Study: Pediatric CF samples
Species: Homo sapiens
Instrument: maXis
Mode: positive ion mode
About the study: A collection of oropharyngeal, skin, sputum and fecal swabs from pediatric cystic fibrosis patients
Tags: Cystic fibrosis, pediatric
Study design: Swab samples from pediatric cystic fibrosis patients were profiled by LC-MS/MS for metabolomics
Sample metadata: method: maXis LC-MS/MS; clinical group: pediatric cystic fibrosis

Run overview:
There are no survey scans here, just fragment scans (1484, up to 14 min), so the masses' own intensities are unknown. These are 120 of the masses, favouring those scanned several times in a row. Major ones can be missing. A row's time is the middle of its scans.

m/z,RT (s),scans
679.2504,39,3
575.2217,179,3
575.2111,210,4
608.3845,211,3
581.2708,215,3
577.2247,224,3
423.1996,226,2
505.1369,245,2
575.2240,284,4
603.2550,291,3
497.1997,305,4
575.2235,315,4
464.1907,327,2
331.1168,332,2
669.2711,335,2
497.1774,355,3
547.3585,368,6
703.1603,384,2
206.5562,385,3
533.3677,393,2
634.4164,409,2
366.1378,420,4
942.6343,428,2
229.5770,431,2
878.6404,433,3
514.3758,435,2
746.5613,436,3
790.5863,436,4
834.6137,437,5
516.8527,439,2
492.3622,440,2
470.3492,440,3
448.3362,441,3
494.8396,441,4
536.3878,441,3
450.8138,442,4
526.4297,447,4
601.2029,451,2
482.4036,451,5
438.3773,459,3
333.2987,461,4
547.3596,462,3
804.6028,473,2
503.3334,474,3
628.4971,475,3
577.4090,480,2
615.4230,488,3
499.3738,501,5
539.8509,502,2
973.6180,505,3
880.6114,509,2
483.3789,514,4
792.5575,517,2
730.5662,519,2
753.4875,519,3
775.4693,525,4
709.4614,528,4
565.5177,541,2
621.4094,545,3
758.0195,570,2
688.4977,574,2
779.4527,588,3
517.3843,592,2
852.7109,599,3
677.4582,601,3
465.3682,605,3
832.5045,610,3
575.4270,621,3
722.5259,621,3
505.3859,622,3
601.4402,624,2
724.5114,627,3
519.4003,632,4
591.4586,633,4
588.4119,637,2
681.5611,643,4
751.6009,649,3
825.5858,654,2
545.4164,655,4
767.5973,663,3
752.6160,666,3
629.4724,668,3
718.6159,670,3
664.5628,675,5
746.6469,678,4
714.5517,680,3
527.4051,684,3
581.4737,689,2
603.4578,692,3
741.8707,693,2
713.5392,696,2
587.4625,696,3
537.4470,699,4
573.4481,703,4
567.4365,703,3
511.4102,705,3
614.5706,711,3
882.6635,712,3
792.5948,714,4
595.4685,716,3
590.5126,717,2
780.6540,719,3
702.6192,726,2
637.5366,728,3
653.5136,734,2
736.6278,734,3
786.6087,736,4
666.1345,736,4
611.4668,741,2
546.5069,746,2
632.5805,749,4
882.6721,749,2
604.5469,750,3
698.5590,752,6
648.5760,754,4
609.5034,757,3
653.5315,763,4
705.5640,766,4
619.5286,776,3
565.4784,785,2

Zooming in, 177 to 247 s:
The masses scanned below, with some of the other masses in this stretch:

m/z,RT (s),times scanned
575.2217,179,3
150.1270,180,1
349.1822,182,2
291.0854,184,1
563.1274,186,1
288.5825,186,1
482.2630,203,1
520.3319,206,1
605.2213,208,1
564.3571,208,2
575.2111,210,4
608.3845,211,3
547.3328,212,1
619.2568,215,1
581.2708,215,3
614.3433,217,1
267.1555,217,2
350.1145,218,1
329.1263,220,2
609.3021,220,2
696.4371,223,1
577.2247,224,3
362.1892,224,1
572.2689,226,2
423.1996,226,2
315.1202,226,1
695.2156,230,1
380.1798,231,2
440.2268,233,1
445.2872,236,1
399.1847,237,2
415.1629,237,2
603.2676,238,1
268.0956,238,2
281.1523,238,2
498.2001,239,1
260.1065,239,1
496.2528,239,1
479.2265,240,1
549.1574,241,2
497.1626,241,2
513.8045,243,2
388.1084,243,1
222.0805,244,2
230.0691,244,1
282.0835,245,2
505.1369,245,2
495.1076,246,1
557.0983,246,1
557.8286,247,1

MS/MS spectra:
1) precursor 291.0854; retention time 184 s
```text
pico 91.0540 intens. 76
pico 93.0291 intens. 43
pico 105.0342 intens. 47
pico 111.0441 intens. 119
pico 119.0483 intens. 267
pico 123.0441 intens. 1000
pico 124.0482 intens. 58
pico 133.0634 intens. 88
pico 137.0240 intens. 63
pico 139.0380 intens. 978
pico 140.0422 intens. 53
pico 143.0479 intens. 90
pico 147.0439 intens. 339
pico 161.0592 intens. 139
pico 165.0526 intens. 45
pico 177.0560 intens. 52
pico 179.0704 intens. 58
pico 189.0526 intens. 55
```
epicatechin, C15H14O6, [M+H]+, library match (level 2). SMILES c1(O)ccc(C2Oc3cc(O)cc(O)c3CC2O)cc1O The isomer 3`,4,4`,5,7-Pentahydroxyflavan (Oc1cc(O)c2c(c1)OC(c1ccc(O)c(O)c1)CC2O) fits about as well. Belongs to Phenylpropanoids and polyketides > Flavonoids.

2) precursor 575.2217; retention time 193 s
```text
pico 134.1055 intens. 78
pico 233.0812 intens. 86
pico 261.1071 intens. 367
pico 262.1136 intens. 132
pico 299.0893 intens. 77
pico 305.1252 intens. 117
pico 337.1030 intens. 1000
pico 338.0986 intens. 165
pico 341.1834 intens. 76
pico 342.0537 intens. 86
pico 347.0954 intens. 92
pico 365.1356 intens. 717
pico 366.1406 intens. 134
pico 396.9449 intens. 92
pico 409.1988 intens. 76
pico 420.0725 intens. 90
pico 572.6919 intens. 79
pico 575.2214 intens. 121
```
Ion formula probably C31H36NaO9+. A better scan would help confirm this.

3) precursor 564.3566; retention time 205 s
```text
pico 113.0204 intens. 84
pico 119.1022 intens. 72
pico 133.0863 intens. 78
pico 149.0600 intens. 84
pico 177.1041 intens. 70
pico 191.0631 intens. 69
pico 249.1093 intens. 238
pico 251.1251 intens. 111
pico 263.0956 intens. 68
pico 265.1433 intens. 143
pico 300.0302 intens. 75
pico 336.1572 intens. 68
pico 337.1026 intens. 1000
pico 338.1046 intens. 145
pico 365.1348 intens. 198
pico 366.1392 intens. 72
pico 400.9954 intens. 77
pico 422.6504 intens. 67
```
Ion formula probably C24H54NO13+. A better scan would help confirm this. Much of the strong signal is not assigned to this ion.

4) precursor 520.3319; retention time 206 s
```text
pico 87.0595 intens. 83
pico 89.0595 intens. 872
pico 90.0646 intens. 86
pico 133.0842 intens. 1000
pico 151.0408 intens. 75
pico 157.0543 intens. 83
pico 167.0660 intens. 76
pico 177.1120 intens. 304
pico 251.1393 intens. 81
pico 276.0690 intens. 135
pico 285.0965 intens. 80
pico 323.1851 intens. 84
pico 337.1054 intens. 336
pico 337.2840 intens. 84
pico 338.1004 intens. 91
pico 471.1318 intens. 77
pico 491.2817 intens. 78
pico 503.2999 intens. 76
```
The ion is C22H50NO12+. Much of the strong signal is not assigned to this ion.

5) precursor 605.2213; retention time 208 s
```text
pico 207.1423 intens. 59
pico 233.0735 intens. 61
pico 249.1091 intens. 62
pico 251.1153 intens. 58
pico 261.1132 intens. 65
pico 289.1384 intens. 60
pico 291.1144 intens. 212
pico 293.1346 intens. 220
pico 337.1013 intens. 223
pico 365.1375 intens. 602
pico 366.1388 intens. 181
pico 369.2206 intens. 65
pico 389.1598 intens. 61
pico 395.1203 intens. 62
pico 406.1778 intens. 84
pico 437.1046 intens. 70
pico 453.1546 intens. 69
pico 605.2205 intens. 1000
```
Ion formula probably C28H38NaO13+. A better scan would help confirm this.

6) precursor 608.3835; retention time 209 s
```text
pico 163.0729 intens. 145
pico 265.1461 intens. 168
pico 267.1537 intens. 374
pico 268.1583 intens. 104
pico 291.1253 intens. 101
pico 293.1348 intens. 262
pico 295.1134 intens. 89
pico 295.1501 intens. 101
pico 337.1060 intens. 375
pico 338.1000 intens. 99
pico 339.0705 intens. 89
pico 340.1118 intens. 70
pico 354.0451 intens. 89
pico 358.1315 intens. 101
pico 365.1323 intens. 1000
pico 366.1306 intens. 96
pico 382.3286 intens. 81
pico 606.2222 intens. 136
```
Ion formula probably C26H58NO14+. A better scan would help confirm this.

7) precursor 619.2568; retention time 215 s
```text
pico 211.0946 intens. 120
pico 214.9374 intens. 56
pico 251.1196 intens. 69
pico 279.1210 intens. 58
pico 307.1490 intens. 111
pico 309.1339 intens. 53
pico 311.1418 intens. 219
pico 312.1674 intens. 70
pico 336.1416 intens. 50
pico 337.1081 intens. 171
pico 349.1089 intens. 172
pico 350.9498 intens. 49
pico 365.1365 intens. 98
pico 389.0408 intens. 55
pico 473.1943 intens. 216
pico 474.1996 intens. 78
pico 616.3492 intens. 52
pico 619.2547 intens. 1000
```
Ion formula probably C26H44NaO15+. A better scan would help confirm this.

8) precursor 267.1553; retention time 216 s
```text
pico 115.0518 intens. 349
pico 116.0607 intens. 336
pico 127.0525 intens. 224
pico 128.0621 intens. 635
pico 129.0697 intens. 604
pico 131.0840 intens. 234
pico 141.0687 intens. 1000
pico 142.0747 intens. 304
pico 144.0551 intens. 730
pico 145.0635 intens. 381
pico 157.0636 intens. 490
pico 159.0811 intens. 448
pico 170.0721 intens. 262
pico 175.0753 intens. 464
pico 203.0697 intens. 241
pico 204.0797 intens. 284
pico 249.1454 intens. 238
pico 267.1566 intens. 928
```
C13H24NaO4+; most likely C13H24O4 as [M+Na]+. No structure assigned.

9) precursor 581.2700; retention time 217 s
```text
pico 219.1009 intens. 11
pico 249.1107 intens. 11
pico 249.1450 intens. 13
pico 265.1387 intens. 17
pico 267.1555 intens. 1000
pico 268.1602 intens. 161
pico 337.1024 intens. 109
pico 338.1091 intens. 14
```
Ion formula probably C31H42NaO9+. A better scan would help confirm this.

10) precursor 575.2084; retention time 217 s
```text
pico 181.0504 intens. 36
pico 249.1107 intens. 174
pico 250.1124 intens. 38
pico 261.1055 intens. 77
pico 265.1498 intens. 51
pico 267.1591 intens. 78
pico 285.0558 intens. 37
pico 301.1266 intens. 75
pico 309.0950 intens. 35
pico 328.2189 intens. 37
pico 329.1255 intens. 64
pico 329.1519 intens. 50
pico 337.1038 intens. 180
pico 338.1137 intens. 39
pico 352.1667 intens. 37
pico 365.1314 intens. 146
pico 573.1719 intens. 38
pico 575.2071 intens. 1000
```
Ion formula probably C27H36NaO12+. A better scan would help confirm this.

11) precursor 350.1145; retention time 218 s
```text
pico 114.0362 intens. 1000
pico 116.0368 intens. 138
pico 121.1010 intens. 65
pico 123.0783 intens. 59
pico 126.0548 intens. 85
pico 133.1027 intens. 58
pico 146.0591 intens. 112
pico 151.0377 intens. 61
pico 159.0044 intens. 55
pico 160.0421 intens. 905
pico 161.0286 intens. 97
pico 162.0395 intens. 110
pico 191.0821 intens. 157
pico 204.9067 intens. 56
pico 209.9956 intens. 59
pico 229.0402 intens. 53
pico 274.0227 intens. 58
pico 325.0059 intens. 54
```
[M+H]+ of C16H19N3O4S; a weak lead is Ampicillin, CC1(C)SC2C(NC(=O)C(N)c3ccccc3)C(=O)N2C1C(=O)O or something close to it.

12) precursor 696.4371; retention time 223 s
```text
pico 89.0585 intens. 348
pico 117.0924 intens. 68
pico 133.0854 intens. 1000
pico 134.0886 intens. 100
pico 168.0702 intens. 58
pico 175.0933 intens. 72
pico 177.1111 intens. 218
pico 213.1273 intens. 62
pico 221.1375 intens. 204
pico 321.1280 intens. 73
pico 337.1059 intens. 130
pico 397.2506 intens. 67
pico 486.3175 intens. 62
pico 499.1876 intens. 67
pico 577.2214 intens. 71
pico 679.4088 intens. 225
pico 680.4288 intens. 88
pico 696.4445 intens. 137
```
[M+NH4]+ of C30H62O16, probably HO-PEG15-OH, OCCOCCOCCOCCOCCOCCOCCOCCOCCOCCOCCOCCOCCOCCOCCO. Likely class: Organooxygen compounds.
Chance of each structure for C30H62O16 [M+NH4]+: HO-PEG15-OH, OCCOCCOCCOCCOCCOCCOCCOCCOCCOCCOCCOCCOCCOCCOCCO (85%); none of these (15%)

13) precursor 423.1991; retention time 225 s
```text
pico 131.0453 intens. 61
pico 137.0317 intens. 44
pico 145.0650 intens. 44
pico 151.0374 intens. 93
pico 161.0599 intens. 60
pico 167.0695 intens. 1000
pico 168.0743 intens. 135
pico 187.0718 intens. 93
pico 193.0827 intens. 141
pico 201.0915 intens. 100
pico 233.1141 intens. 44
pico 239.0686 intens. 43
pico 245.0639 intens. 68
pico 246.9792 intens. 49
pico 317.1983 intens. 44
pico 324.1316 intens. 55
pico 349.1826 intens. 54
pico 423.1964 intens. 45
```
Tentatively 5,5'-Dimethoxysecoisolariciresinol, COc1cc(CC(CO)C(CO)Cc2cc(OC)c(O)c(OC)c2)cc(OC)c1O (C22H30O8, [M+H]+). A better scan would help confirm this.
Chance of each structure for C22H30O8 [M+H]+: 5,5'-Dimethoxysecoisolariciresinol, COc1cc(CC(CO)C(CO)Cc2cc(OC)c(O)c(OC)c2)cc(OC)c1O (53%); COc1cc(CC(O)C(O)CC(O)CCc2cc(OC)c(O)c(OC)c2)ccc1O (3%); none of these (44%)

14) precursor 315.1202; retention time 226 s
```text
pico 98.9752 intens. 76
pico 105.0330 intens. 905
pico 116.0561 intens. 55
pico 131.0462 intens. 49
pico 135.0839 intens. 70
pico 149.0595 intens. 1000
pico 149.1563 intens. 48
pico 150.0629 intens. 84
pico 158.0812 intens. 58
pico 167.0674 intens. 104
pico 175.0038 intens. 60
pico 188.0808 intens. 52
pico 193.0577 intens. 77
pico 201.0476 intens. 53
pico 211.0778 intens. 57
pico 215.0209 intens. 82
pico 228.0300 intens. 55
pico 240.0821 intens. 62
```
[M+H]+ of C18H18O5; a weak lead is Diethylene glycol dibenzoate, O=C(OCCOCCOC(=O)c1ccccc1)c1ccccc1 or something close to it.
Chance of each structure for C18H18O5 [M+H]+: Diethylene glycol dibenzoate, O=C(OCCOCCOC(=O)c1ccccc1)c1ccccc1 (31%); 2-[2-(2-benzoyloxyethoxy)ethyl]benzoic acid, O=C(OCCOCCc1ccccc1C(=O)O)c1ccccc1 (4%); none of these (65%)

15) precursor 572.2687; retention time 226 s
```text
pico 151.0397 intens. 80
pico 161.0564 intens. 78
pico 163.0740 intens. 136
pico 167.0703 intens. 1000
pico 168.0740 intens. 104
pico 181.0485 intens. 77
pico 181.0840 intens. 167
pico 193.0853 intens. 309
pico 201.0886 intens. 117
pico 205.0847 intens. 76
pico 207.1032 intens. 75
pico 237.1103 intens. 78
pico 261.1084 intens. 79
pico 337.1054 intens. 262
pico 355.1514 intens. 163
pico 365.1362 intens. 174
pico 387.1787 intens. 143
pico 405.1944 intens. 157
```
[M+NH4]+ of C27H38O12; a weak lead is Ssioriside, COc1cc(CC(CO)C(COC2OCC(O)C(O)C2O)Cc2cc(OC)c(O)c(OC)c2)cc(OC)c1O or something close to it. Likely class: Lignan glycosides. A better scan would help confirm this.
Chance of each structure for C27H38O12 [M+NH4]+: Ssioriside, COc1cc(CC(CO)C(COC2OCC(O)C(O)C2O)Cc2cc(OC)c(O)c(OC)c2)cc(OC)c1O (34%); none of these (66%)

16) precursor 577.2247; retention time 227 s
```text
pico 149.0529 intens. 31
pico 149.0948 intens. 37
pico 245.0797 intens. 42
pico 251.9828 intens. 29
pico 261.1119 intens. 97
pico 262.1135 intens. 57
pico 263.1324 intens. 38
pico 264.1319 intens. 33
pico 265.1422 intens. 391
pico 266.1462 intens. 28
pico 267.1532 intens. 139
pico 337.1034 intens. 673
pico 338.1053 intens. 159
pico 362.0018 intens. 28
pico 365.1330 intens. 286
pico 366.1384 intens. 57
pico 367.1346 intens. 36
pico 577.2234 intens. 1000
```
Appears at about the same time as scan 15, and together they fit one molecule, C27H38O12, as [M+NH4]+ there and [M+Na]+ here. That would make the ion C27H38NaO12+.

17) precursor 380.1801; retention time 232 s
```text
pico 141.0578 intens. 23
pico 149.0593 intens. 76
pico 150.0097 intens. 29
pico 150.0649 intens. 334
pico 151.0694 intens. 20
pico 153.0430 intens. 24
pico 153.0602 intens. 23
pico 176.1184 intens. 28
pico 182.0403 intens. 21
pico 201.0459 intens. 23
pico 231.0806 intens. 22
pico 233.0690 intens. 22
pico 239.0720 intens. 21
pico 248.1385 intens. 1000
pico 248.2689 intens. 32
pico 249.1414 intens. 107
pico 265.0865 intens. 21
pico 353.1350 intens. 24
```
[M+H]+ of C18H25N3O6, probably CCCCCC(=O)Cc1cnc2ccn(C3OC(CO)C(O)C3O)c(=O)n12. Likely class: Pyrimidine nucleosides.
Chance of each structure for C18H25N3O6 [M+H]+: CCCCCC(=O)Cc1cnc2ccn(C3OC(CO)C(O)C3O)c(=O)n12 (73%); none of these (27%)

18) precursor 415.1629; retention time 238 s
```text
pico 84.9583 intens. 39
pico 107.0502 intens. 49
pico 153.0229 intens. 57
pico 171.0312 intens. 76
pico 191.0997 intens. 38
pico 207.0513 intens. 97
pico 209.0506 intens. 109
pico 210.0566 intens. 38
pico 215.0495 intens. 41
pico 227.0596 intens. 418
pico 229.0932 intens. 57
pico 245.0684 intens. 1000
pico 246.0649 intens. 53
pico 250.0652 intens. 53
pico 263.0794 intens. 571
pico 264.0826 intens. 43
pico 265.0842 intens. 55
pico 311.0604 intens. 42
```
Ranked ion formulas (unconfirmed): C17H27N4O6S+ 0.09.

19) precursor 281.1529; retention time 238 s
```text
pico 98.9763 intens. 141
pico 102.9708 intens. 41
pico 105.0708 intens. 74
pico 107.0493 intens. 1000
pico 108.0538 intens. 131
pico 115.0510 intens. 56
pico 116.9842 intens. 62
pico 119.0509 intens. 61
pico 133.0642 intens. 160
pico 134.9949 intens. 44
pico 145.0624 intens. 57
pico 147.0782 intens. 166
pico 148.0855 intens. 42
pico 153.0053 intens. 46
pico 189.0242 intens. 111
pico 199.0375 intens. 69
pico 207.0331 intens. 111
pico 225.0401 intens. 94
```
The ion is C19H21O2+. A better scan would help confirm this.

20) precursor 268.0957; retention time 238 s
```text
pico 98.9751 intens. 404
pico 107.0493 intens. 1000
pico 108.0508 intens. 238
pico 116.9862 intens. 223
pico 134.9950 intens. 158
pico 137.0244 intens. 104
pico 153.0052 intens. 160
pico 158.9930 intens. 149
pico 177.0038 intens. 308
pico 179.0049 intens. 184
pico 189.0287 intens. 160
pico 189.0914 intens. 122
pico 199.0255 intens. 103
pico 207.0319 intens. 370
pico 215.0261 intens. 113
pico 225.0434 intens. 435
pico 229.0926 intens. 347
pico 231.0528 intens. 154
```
Ion formula probably C16H14NO3+.

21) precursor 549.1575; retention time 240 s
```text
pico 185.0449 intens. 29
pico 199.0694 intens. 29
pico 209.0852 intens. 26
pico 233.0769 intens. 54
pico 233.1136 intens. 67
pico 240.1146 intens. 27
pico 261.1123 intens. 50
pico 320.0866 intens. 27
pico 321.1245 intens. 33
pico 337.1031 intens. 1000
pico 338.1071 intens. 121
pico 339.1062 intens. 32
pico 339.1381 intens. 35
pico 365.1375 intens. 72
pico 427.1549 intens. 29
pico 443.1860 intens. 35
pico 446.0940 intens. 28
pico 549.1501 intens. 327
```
[M+Na]+ of C24H30O13; a weak lead is COc1cc(C(=O)OCC2OC(Oc3cc(OC)c(OC)c(OC)c3)C(O)C(O)C2O)cc(OC)c1O or something close to it. Another ion of the same compound would help confirm this.

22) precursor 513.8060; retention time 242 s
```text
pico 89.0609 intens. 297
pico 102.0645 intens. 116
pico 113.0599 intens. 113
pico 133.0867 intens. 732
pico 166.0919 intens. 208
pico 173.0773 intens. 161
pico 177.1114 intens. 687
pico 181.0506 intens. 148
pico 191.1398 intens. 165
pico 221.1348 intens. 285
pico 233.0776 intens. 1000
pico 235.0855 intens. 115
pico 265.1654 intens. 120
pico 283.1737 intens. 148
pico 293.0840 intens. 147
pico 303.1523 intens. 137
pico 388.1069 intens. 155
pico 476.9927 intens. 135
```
Small ions: 113.0599 C6H9O2+.

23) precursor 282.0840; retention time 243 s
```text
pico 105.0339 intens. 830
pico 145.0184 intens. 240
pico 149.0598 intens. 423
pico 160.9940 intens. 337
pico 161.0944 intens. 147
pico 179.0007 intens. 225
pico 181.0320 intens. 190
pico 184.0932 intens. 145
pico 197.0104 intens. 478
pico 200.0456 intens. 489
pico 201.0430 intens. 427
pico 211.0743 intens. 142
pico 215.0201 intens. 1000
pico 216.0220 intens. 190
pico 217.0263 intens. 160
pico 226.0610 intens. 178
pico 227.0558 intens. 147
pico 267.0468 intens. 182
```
Ion formula probably C13H13N3NaO3+.

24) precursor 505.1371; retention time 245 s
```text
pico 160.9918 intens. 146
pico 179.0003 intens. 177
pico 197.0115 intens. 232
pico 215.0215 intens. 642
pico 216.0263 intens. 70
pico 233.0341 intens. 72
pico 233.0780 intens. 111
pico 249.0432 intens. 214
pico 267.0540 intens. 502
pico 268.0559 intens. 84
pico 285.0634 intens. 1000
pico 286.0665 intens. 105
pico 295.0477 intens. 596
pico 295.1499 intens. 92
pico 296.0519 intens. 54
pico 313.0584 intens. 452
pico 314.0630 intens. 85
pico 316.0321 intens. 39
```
Ranked ion formulas (unconfirmed): C22H25N4O8S+ 0.09.

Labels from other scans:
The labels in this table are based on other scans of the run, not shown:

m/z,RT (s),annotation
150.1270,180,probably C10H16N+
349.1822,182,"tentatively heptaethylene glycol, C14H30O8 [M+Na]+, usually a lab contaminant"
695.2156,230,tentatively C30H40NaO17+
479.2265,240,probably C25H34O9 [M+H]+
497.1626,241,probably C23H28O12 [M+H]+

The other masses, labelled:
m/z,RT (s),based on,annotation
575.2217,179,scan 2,tentatively C31H36NaO9+
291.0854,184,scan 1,"putatively epicatechin or an isomer, C15H14O6 [M+H]+"
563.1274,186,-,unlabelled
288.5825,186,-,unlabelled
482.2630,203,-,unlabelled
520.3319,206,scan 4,probably C22H50NO12+ (the spectrum may be mixed)
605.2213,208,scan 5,tentatively C28H38NaO13+
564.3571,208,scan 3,tentatively C24H54NO13+ (the spectrum may be mixed)
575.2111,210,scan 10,tentatively C27H36NaO12+
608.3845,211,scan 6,tentatively C26H58NO14+
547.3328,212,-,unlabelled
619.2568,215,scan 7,tentatively C26H44NaO15+
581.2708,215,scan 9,tentatively C31H42NaO9+
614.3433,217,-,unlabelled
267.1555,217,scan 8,probably C13H24O4 [M+Na]+
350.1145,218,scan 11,"tentatively Ampicillin or an isomer, C16H19N3O4S [M+H]+"
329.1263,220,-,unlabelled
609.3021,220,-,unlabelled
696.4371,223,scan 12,"likely HO-PEG15-OH, C30H62O16 [M+NH4]+, usually a lab contaminant"
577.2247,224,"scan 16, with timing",probably [M+Na]+ of the molecule that gives 572.2689 (tentatively Ssioriside or an isomer)
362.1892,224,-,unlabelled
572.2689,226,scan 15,"tentatively Ssioriside or an isomer, C27H38O12 [M+NH4]+"
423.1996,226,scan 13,"tentatively 5,5'-Dimethoxysecoisolariciresinol, C22H30O8 [M+H]+"
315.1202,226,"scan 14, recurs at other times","tentatively Diethylene glycol dibenzoate or an isomer, C18H18O5 [M+H]+, usually a lab contaminant (perhaps background, or a peak's tail)"
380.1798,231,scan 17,"likely CCCCCC(=O)Cc1cnc2ccn(C3OC(CO)C(O)C3O)c(=O)n12, C18H25N3O6 [M+H]+"
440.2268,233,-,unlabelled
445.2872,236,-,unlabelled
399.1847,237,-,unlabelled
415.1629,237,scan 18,unlabelled
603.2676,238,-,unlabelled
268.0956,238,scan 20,tentatively C16H14NO3+
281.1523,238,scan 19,probably C19H21O2+
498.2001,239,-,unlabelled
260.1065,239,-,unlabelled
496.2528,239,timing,probably [M+NH4]+ of the molecule that gives 479.2265 (C25H34O9)
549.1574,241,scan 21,"tentatively COc1cc(C(=O)OCC2OC(Oc3cc(OC)c(OC)c(OC)c3)C(O)C(O)C2O)cc(OC)c1O or an isomer, C24H30O13 [M+Na]+"
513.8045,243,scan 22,unlabelled
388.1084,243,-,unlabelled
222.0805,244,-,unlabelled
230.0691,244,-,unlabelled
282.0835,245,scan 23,tentatively C13H13N3NaO3+
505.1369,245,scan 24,unlabelled
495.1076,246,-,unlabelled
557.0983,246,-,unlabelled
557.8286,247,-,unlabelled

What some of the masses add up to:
- At 226 s, 2 masses probably come from one molecule, tentatively Ssioriside or an isomer (C27H38O12): 572.2689 [M+NH4]+ and 577.2247 [M+Na]+.
- At 240 s, 2 masses probably come from one molecule, C25H34O9: 479.2265 [M+H]+ and 496.2528 [M+NH4]+.